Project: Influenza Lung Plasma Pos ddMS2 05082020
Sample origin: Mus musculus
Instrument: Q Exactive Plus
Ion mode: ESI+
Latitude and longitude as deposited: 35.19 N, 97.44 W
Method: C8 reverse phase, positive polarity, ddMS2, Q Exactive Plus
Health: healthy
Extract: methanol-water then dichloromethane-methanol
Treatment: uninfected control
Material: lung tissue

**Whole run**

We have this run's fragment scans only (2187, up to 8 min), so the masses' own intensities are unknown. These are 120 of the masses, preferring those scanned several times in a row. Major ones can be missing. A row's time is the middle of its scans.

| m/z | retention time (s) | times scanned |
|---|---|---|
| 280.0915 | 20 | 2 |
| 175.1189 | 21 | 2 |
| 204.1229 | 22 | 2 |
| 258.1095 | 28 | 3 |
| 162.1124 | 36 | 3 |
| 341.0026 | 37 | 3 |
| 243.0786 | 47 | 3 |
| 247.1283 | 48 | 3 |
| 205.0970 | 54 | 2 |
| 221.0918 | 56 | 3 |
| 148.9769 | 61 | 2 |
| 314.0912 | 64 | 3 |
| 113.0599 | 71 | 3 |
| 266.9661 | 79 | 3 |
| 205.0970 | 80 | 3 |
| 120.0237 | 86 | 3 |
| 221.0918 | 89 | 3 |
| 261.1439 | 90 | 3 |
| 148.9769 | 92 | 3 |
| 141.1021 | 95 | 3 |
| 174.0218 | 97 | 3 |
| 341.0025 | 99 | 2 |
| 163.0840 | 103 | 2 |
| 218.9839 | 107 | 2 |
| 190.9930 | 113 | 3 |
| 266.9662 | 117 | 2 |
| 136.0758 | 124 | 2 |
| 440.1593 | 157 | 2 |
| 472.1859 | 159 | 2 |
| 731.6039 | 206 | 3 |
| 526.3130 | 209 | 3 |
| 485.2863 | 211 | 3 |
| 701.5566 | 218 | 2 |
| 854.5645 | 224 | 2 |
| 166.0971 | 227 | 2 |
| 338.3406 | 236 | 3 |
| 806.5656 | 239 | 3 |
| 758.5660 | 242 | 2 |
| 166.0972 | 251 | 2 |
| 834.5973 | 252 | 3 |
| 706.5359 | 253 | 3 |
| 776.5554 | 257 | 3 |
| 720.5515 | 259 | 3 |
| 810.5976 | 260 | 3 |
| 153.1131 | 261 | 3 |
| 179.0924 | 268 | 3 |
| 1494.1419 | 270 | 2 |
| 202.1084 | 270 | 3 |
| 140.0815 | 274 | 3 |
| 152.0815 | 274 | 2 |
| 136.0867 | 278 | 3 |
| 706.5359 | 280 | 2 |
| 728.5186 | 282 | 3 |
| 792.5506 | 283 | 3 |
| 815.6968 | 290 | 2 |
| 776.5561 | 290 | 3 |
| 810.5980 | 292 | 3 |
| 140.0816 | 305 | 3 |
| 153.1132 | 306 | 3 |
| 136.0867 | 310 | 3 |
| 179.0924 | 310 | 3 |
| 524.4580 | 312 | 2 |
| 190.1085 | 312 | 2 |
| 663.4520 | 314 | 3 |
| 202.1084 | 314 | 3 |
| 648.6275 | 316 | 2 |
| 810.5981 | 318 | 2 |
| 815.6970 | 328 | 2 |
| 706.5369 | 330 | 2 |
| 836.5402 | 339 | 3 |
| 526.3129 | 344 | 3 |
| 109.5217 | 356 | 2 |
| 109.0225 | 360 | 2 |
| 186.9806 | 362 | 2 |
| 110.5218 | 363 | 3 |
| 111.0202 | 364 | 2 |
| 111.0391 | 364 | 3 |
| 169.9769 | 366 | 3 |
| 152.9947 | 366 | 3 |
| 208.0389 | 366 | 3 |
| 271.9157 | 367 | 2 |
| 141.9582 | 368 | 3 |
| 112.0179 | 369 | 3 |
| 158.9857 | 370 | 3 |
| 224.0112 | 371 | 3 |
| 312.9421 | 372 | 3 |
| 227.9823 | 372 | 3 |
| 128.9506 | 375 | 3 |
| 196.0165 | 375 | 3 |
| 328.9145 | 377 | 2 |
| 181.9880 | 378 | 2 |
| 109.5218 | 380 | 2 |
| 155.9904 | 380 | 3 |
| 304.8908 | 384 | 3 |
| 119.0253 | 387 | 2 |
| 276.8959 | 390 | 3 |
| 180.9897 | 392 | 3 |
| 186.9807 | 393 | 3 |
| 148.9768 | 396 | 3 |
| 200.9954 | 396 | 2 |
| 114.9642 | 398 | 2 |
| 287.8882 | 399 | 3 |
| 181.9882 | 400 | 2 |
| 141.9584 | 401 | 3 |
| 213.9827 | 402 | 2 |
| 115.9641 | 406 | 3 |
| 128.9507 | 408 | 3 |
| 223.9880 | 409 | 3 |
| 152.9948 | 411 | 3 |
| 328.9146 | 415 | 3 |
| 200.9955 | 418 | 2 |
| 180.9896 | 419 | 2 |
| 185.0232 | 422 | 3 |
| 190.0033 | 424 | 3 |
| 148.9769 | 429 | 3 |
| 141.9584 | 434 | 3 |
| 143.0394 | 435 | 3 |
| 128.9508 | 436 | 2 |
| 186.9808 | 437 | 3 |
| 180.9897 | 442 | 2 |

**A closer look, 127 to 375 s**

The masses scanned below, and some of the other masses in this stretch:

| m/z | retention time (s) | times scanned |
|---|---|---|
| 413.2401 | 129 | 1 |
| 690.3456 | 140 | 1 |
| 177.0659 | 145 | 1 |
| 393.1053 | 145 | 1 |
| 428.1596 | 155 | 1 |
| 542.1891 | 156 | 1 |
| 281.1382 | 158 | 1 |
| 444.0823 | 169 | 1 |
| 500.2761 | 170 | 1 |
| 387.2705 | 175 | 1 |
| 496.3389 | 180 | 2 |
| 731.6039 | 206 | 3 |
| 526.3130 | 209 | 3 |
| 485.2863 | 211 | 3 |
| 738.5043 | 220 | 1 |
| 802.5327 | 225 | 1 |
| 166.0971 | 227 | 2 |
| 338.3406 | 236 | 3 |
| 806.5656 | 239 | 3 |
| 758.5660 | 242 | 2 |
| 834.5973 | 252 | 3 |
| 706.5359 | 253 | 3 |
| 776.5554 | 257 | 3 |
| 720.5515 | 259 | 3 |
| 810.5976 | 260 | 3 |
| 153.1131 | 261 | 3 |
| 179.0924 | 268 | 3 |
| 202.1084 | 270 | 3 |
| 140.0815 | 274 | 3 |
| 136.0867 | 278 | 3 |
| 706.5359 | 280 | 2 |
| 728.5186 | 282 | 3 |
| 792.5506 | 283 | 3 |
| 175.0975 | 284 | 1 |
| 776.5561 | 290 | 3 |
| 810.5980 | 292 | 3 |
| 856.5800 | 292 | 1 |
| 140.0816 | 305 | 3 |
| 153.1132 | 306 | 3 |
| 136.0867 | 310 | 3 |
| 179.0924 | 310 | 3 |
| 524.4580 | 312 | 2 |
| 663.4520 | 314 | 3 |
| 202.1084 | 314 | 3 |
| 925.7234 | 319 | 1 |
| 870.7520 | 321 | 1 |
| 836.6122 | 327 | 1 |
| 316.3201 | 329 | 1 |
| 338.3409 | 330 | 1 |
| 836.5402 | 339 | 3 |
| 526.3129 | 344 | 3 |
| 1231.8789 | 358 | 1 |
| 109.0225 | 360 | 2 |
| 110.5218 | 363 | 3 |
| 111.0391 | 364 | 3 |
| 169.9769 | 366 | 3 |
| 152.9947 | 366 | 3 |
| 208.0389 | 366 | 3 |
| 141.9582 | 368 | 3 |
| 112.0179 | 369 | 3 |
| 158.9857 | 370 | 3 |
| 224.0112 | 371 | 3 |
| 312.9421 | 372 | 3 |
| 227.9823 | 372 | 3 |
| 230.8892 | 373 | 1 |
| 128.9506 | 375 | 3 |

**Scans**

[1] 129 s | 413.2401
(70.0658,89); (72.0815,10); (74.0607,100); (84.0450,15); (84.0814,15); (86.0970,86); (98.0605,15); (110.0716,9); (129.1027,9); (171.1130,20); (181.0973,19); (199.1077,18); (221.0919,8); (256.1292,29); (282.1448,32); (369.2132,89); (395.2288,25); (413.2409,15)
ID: Ion formula probably C19H33N4O6+. Estimated probability 0.59.
Assigned peaks: m/z 70.0658 C4H8N+ | m/z 72.0815 C4H10N+ | m/z 74.0607 C3H8NO+ | m/z 84.0450 C4H6NO+ | m/z 84.0814 C5H10N+ | m/z 86.0970 C5H12N+ | m/z 98.0605 C5H8NO+ | m/z 110.0716 C5H8N3+ | m/z 129.1027 C6H13N2O+ | m/z 171.1130 C8H15N2O2+ | m/z 181.0973 C9H13N2O2+ | m/z 199.1077 C9H15N2O3+ | m/z 256.1292 C11H18N3O4+ loss of C8H15NO2 | m/z 282.1448 C13H20N3O4+ loss of C6H13NO2 | m/z 369.2132 C17H29N4O5+ loss of C2H4O | m/z 395.2288 C19H31N4O5+ loss of H2O | m/z 413.2409 precursor

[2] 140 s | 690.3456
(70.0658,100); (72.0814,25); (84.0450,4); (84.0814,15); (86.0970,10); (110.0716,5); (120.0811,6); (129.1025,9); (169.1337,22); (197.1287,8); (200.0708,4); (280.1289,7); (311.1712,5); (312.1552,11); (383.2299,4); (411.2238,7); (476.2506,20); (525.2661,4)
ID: Likely formula C32H47N7O10 ([M+H]+, ion C32H48N7O10+). Estimated probability 0.93. Class: Carboxylic acids and derivatives.
Assigned peaks: m/z 70.0658 C4H8N+ | m/z 72.0814 C4H10N+ | m/z 84.0450 C4H6NO+ | m/z 84.0814 C5H10N+ | m/z 86.0970 C5H12N+ | m/z 110.0716 C5H8N3+ | m/z 120.0811 C8H10N+ | m/z 129.1025 C6H13N2O+ | m/z 169.1337 C9H17N2O+ | m/z 197.1287 C10H17N2O2+
Ranked candidates for C32H47N7O10 [M+H]+: CC(C)C(N)C(=O)NC(CC(=O)O)C(=O)N1CCCC1C(=O)NC(C(=O)NC(CC(N)=O)C(=O)NC(Cc1ccccc1)C(=O)O)C(C)C (in silico), p=0.21 | none of these, p=0.79

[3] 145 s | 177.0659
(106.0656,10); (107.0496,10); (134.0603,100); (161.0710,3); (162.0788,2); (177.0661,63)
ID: Likely formula C9H8N2O2 ([M+H]+, ion C9H9N2O2+). Estimated probability 0.72.
Assigned peaks: m/z 106.0656 C7H8N+ loss of C2HNO2 | m/z 107.0496 C7H7O+ loss of C2H2N2O | m/z 134.0603 C8H8NO+ loss of HNCO | m/z 177.0661 precursor
Ranked candidates for C9H8N2O2 [M+H]+: Pemoline, NC1=NC(=O)C(c2ccccc2)O1, p=0.52 | none of these, p=0.48

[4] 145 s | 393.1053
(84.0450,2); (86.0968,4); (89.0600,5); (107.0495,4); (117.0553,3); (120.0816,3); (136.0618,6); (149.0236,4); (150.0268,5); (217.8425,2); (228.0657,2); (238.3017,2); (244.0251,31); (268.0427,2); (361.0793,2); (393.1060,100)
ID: Ion formula probably C19H18N2NaO6+. This ion alone may not settle the call. Estimated probability 0.86.
Assigned peaks: m/z 84.0450 C4H6NO+ | m/z 86.0968 C5H12N+ | m/z 89.0600 C4H9O2+ | m/z 107.0495 C7H7O+ | m/z 117.0553 C5H9O3+ | m/z 120.0816 C8H10N+ | m/z 136.0618 C4H10NO4+ | m/z 149.0236 C8H5O3+ | m/z 228.0657 C13H10NO3+ loss of C6H8NNaO3 | m/z 361.0793 C18H14N2NaO5+ loss of CH4O | m/z 393.1060 precursor

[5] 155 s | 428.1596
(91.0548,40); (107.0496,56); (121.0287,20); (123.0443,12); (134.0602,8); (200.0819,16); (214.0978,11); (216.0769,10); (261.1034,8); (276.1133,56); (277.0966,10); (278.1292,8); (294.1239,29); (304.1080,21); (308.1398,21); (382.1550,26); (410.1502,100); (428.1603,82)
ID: Likely formula C25H21N3O4 ([M+H]+, ion C25H22N3O4+). Estimated probability 0.92.
Assigned peaks: m/z 91.0548 C7H7+ | m/z 107.0496 C7H7O+ | m/z 121.0287 C7H5O2+ | m/z 123.0443 C7H7O2+ | m/z 134.0602 C8H8NO+ | m/z 200.0819 C11H10N3O+ | m/z 214.0978 C12H12N3O+ | m/z 216.0769 C11H10N3O2+ | m/z 261.1034 C17H13N2O+ loss of C8H9NO3 | m/z 276.1133 C17H14N3O+ loss of C8H8O3 | m/z 278.1292 C17H16N3O+ loss of C8H6O3 | m/z 294.1239 C17H16N3O2+ loss of C8H6O2 | m/z 304.1080 C18H14N3O2+ loss of C7H8O2 | m/z 308.1398 C18H18N3O2+ loss of C7H4O2 | m/z 382.1550 C24H20N3O2+ loss of CH2O2 | m/z 410.1502 C25H20N3O3+ loss of H2O | m/z 428.1603 precursor
Ranked candidates for C25H21N3O4 [M+H]+: O=C(Nc1ncc(-c2ccc(O)cc2)nc1Cc1ccccc1)C(O)c1ccc(O)cc1 (in silico), p=0.12 | none of these, p=0.88

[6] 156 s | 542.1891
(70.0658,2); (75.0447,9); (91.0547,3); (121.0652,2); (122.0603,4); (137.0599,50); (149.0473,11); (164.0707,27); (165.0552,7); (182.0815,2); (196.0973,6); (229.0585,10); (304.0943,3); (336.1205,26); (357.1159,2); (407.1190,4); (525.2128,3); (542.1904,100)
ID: Low-mass fragments fit 91.0547 C7H7+, 75.0447 C3H7O2+. Tentative formulas, best first: C23H33N3O10P+ 0.10. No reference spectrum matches.

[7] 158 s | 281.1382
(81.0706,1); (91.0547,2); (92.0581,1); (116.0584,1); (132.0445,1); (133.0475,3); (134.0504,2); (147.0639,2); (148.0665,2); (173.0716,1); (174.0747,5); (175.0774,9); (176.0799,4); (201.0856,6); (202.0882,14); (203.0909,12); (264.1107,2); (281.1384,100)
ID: Ion formula probably C15H21O5+. This scan alone may not settle the call.

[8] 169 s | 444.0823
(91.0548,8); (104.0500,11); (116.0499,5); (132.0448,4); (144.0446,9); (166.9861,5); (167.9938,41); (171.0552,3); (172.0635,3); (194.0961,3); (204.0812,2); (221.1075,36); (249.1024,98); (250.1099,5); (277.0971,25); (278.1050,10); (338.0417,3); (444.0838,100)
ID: Low-mass fragments fit 104.0500 C7H6N+, 91.0548 C7H7+. Tentative formulas, best first: C24H18N3O2S2+ 0.18. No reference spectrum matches.

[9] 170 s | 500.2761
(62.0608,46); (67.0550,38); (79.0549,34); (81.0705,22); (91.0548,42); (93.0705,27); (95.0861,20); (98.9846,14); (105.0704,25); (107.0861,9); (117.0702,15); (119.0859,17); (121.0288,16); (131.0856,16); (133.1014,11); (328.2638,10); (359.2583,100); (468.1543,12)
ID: lysophosphatidylethanolamine; LPE 20:5; C25H42NO7P; [M+H]+.
Assigned peaks: m/z 62.0608 C2H8NO+ | m/z 67.0550 C5H7+ | m/z 79.0549 C6H7+ | m/z 81.0705 C6H9+ | m/z 91.0548 C7H7+ | m/z 93.0705 C7H9+ | m/z 95.0861 C7H11+ | m/z 98.9846 H4O4P+ | m/z 105.0704 C8H9+ | m/z 107.0861 C8H11+ | m/z 117.0702 C9H9+ | m/z 119.0859 C9H11+ | m/z 121.0288 C7H5O2+ | m/z 131.0856 C10H11+ | m/z 133.1014 C10H13+ | m/z 328.2638 C22H34NO+ loss of C3H9O6P | m/z 359.2583 C23H35O3+ loss of C2H8NO4P

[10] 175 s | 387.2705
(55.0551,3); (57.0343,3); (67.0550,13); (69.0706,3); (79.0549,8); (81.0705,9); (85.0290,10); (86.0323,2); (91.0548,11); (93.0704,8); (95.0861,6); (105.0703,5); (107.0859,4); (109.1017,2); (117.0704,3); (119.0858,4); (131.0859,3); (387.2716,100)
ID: Likely formula C19H40O6 ([M+Na]+, ion C19H40NaO6+). Estimated probability 0.90. Class: Organooxygen compounds. This ion alone may not settle the call.
Assigned peaks: m/z 55.0551 C4H7+ | m/z 57.0343 C3H5O+ | m/z 67.0550 C5H7+ | m/z 69.0706 C5H9+ | m/z 79.0549 C6H7+ | m/z 81.0705 C6H9+ | m/z 85.0290 C4H5O2+ | m/z 91.0548 C7H7+ | m/z 93.0704 C7H9+ | m/z 95.0861 C7H11+ | m/z 105.0703 C8H9+ | m/z 107.0859 C8H11+ | m/z 109.1017 C8H13+ | m/z 117.0704 C9H9+ | m/z 119.0858 C9H11+ | m/z 131.0859 C10H11+ | m/z 387.2716 precursor

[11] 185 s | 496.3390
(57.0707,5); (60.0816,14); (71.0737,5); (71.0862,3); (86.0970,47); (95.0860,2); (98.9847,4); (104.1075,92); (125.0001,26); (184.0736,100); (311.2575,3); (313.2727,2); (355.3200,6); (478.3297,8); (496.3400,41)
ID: The ion is C24H51NO7P+. Estimated probability 1.00. Class: Glycerophospholipids.
Assigned peaks: m/z 57.0707 C4H9+ | m/z 60.0816 C3H10N+ | m/z 86.0970 C5H12N+ | m/z 104.1075 C5H14NO+ | m/z 125.0001 C2H6O4P+ | m/z 184.0736 C5H15NO4P+ | m/z 478.3297 C24H49NO6P+ loss of H2O | m/z 496.3400 precursor

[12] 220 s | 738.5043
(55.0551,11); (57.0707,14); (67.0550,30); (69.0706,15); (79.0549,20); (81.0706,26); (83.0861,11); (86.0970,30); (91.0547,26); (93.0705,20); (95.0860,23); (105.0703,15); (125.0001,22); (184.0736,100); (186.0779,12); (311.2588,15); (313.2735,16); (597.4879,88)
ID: The ion is C41H73NO8P+. Estimated probability 0.98. Class: Glycerophospholipids.
Assigned peaks: m/z 55.0551 C4H7+ | m/z 57.0707 C4H9+ | m/z 67.0550 C5H7+ | m/z 69.0706 C5H9+ | m/z 79.0549 C6H7+ | m/z 81.0706 C6H9+ | m/z 83.0861 C6H11+ | m/z 86.0970 C5H12N+ | m/z 91.0547 C7H7+ | m/z 93.0705 C7H9+ | m/z 95.0860 C7H11+ | m/z 105.0703 C8H9+ | m/z 125.0001 C2H6O4P+ | m/z 184.0736 C5H15NO4P+ | m/z 311.2588 C19H35O3+ | m/z 313.2735 C19H37O3+

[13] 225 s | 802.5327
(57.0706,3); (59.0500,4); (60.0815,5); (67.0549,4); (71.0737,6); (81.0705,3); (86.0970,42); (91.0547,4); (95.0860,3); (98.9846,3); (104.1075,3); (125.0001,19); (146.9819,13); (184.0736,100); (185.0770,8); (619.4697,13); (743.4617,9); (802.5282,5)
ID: The ion is C44H78NNaO8P+. Estimated probability 0.94. Class: Glycerophospholipids. This ion alone may not settle the call.
Assigned peaks: m/z 60.0815 C3H10N+ | m/z 67.0549 C5H7+ | m/z 86.0970 C5H12N+ | m/z 146.9819 C2H5NaO4P+ | m/z 743.4617 C41H69NaO8P+ loss of C3H9N

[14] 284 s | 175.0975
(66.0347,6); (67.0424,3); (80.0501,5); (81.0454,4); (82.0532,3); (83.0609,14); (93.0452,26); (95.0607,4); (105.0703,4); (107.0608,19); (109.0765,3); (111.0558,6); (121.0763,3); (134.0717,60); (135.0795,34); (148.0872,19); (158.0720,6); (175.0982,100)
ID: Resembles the [M+H-H2O]+ spectrum of a known compound (CCc1noc(C2CN=CNC2)n1, m/z 163.0978); the precursor differs by +C. That gives C9H11N4+. The scaffold is a hypothesis.
Assigned peaks: m/z 66.0347 C4H4N+ loss of C5H7N3 | m/z 81.0454 C4H5N2+ loss of C5H6N2 | m/z 93.0452 C5H5N2+ loss of C4H6N2 | m/z 95.0607 C5H7N2+ loss of C4H4N2 | m/z 107.0608 C6H7N2+ loss of C3H4N2 | m/z 109.0765 C6H9N2+ loss of C3H2N2 | m/z 121.0763 C7H9N2+ loss of C2H2N2 | m/z 134.0717 C7H8N3+ loss of C2H3N | m/z 135.0795 C7H9N3+• | m/z 148.0872 C8H10N3+ loss of HCN | m/z 175.0982 precursor

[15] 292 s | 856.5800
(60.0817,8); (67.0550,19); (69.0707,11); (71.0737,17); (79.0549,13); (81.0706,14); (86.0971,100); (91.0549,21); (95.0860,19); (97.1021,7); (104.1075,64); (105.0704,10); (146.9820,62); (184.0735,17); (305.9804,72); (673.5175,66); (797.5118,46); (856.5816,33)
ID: Likely formula C48H84NO8P ([M+Na]+, ion C48H84NNaO8P+). Estimated probability 0.76. Class: Glycerophospholipids.
Assigned peaks: m/z 60.0817 C3H10N+ | m/z 67.0550 C5H7+ | m/z 69.0707 C5H9+ | m/z 79.0549 C6H7+ | m/z 81.0706 C6H9+ | m/z 86.0971 C5H12N+ | m/z 91.0549 C7H7+ | m/z 95.0860 C7H11+ | m/z 97.1021 C7H13+ | m/z 104.1075 C5H14NO+ | m/z 105.0704 C8H9+ | m/z 146.9820 C2H5NaO4P+ | m/z 797.5118 C45H75NaO8P+ loss of C3H9N | m/z 856.5816 precursor

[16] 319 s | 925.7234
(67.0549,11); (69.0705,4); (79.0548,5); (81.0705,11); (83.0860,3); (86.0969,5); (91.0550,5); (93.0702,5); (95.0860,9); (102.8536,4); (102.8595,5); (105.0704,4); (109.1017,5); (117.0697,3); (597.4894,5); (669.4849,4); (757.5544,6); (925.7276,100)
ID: Low-mass fragments fit 117.0697 C9H9+, 109.1017 C8H13+, 105.0704 C8H9+, 95.0860 C7H11+, 93.0702 C7H9+, 91.0550 C7H7+, 86.0969 C5H12N+, 83.0860 C6H11+, 81.0705 C6H9+, 79.0548 C6H7+, 69.0705 C5H9+, 67.0549 C5H7+. Commonly read as 91.0550 (benzyl or tropylium), 86.0969 (leucine or isoleucine immonium), though other structures fit. No formula scored well. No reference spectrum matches.

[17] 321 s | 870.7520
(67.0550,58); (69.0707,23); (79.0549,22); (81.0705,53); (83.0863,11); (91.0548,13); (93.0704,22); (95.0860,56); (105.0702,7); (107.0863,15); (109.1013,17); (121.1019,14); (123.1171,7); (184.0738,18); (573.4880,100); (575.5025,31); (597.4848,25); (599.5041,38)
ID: Level 3: TG 52:5 | C55H96O6 | [M+NH4]+.
Assigned peaks: m/z 67.0550 C5H7+ | m/z 69.0707 C5H9+ | m/z 79.0549 C6H7+ | m/z 81.0705 C6H9+ | m/z 83.0863 C6H11+ | m/z 91.0548 C7H7+ | m/z 93.0704 C7H9+ | m/z 95.0860 C7H11+ | m/z 105.0702 C8H9+ | m/z 107.0863 C8H11+ | m/z 109.1013 C8H13+ | m/z 121.1019 C9H13+ | m/z 123.1171 C9H15+ | m/z 573.4880 C37H65O4+ | m/z 599.5041 C39H67O4+

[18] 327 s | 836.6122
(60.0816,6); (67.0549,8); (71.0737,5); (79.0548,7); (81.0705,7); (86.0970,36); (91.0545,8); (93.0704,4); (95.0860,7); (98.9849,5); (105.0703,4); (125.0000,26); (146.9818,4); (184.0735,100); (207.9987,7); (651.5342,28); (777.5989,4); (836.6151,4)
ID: The ion is C46H88NNaO8P+. Estimated probability 0.91. Class: Glycerophospholipids. This ion alone may not settle the call.
Assigned peaks: m/z 60.0816 C3H10N+ | m/z 67.0549 C5H7+ | m/z 79.0548 C6H7+ | m/z 81.0705 C6H9+ | m/z 86.0970 C5H12N+ | m/z 91.0545 C7H7+ | m/z 93.0704 C7H9+ | m/z 95.0860 C7H11+ | m/z 207.9987 C3H8NNaO6P+ | m/z 836.6151 precursor

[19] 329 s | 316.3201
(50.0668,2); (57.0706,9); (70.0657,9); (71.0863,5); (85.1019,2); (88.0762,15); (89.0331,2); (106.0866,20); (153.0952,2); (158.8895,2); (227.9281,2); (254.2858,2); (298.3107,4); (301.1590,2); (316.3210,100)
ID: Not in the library, but it fragments like Lauryldiethanolamine (CCCCCCCCCCCCN(CCO)CCO) offset by +42.0470 = +C3H6. That gives C19H41NO2 ([M+H]+). Most simply C3H6 more (longer chain), position undetermined. Treat the relationship as a lead only.
Assigned peaks: m/z 57.0706 C4H9+ | m/z 70.0657 C4H8N+ | m/z 71.0863 C5H11+ | m/z 85.1019 C6H13+ | m/z 88.0762 C4H10NO+ | m/z 106.0866 C4H12NO2+ | m/z 254.2858 C17H36N+ loss of C2H6O2 | m/z 298.3107 C19H40NO+ loss of H2O | m/z 316.3210 precursor

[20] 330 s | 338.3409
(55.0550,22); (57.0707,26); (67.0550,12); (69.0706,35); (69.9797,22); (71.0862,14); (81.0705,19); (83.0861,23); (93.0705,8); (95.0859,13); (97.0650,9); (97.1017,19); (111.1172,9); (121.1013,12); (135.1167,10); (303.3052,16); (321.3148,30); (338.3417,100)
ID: The ion is C22H44NO+. Estimated probability 1.00.
Assigned peaks: m/z 55.0550 C4H7+ | m/z 57.0707 C4H9+ | m/z 67.0550 C5H7+ | m/z 69.0706 C5H9+ | m/z 71.0862 C5H11+ | m/z 81.0705 C6H9+ | m/z 83.0861 C6H11+ | m/z 93.0705 C7H9+ | m/z 95.0859 C7H11+ | m/z 97.0650 C6H9O+ | m/z 97.1017 C7H13+ | m/z 111.1172 C8H15+ | m/z 121.1013 C9H13+ | m/z 135.1167 C10H15+ | m/z 303.3052 C22H39+ loss of H2O + NH3 | m/z 338.3417 precursor

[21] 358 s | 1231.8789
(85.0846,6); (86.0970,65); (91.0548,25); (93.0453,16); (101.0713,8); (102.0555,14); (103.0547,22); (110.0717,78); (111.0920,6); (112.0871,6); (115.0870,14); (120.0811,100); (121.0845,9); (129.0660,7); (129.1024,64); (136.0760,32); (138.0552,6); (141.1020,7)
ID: Low-mass fragments fit 129.0660 C5H9N2O2+, 120.0811 C8H10N+, 115.0870 C5H11N2O+, 112.0871 C5H10N3+, 111.0920 C6H11N2+, 110.0717 C5H8N3+, 103.0547 C8H7+, 102.0555 C4H8NO2+, 101.0713 C4H9N2O+, 93.0453 C5H5N2+, 91.0548 C7H7+, 86.0970 C5H12N+. Commonly read as 120.0811 (phenylalanine immonium), 110.0717 (histidine immonium), 91.0548 (benzyl or tropylium), though other structures fit. No formula scored well. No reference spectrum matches.

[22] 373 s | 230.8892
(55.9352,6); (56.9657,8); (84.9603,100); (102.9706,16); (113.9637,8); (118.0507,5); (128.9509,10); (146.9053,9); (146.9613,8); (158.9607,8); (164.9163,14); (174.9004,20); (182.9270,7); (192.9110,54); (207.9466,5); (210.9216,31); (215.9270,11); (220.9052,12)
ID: Reads as inorganic or metal-containing ion. Estimated probability 0.80.

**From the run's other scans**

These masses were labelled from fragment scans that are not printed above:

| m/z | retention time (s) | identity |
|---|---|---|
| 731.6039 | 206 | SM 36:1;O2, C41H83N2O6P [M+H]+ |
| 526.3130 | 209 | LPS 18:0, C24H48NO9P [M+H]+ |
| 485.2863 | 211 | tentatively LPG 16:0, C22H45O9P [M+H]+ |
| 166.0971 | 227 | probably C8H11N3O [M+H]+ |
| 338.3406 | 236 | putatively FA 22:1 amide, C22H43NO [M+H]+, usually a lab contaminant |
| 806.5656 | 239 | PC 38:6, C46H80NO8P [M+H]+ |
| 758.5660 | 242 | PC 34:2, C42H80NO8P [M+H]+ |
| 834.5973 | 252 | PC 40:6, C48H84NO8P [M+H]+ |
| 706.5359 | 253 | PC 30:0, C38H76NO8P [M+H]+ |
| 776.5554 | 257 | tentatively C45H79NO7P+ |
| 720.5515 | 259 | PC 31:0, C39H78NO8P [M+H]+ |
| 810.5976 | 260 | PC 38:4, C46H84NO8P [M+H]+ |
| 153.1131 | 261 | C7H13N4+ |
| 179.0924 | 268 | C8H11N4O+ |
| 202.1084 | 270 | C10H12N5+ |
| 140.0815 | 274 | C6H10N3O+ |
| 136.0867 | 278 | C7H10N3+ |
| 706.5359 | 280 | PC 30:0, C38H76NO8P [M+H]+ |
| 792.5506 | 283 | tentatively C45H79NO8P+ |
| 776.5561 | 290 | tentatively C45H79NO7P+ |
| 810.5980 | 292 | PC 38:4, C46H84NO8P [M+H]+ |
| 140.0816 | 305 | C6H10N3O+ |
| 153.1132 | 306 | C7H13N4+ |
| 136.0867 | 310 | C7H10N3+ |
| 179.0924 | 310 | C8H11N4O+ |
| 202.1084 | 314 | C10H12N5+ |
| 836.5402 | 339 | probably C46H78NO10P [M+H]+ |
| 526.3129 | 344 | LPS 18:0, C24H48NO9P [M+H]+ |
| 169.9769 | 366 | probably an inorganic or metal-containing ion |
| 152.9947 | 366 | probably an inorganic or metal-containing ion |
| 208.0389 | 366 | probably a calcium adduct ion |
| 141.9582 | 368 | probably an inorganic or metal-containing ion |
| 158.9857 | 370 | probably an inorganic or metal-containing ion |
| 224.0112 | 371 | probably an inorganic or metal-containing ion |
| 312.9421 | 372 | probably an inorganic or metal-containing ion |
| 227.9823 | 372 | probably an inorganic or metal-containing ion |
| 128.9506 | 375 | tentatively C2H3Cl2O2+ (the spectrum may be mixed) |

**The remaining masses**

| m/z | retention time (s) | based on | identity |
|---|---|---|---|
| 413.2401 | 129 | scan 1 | tentatively C19H33N4O6+ |
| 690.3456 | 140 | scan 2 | probably C32H47N7O10 [M+H]+ |
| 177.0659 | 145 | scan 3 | probably C9H8N2O2 [M+H]+ |
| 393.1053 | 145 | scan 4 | tentatively C19H18N2NaO6+ |
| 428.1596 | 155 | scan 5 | probably C25H21N3O4 [M+H]+ |
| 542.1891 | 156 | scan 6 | no label |
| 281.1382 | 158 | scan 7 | tentatively C15H21O5+ |
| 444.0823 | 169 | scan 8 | no label |
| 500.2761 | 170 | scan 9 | LPE 20:5, C25H42NO7P [M+H]+ |
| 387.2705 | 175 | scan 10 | probably C19H40O6 [M+Na]+ |
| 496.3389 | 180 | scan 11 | C24H51NO7P+ |
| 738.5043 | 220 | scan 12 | C41H73NO8P+ |
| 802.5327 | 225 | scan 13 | probably C44H78NNaO8P+ |
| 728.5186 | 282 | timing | probably [M+Na]+ of the molecule that gives 706.5359 (PC 30:0) |
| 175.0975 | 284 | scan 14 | C9H11N4+ |
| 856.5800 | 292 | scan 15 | probably C48H84NO8P [M+Na]+ |
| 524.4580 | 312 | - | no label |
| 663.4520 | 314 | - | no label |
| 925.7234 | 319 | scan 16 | no label |
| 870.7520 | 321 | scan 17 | TG 52:5, C55H96O6 [M+NH4]+ |
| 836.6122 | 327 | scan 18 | probably C46H88NNaO8P+ |
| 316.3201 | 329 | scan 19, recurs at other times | probably C19H41NO2 [M+H]+ (perhaps background, or a peak's tail) |
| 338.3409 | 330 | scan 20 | C22H44NO+ |
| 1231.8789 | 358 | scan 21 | no label |
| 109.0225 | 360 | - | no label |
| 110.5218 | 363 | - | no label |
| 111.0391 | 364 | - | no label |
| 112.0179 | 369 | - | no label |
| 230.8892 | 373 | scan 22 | probably an inorganic or metal-containing ion |

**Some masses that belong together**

- At 280 s, 2 masses probably come from one molecule, PC 30:0 (C38H76NO8P): 706.5359 [M+H]+ and 728.5186 [M+Na]+.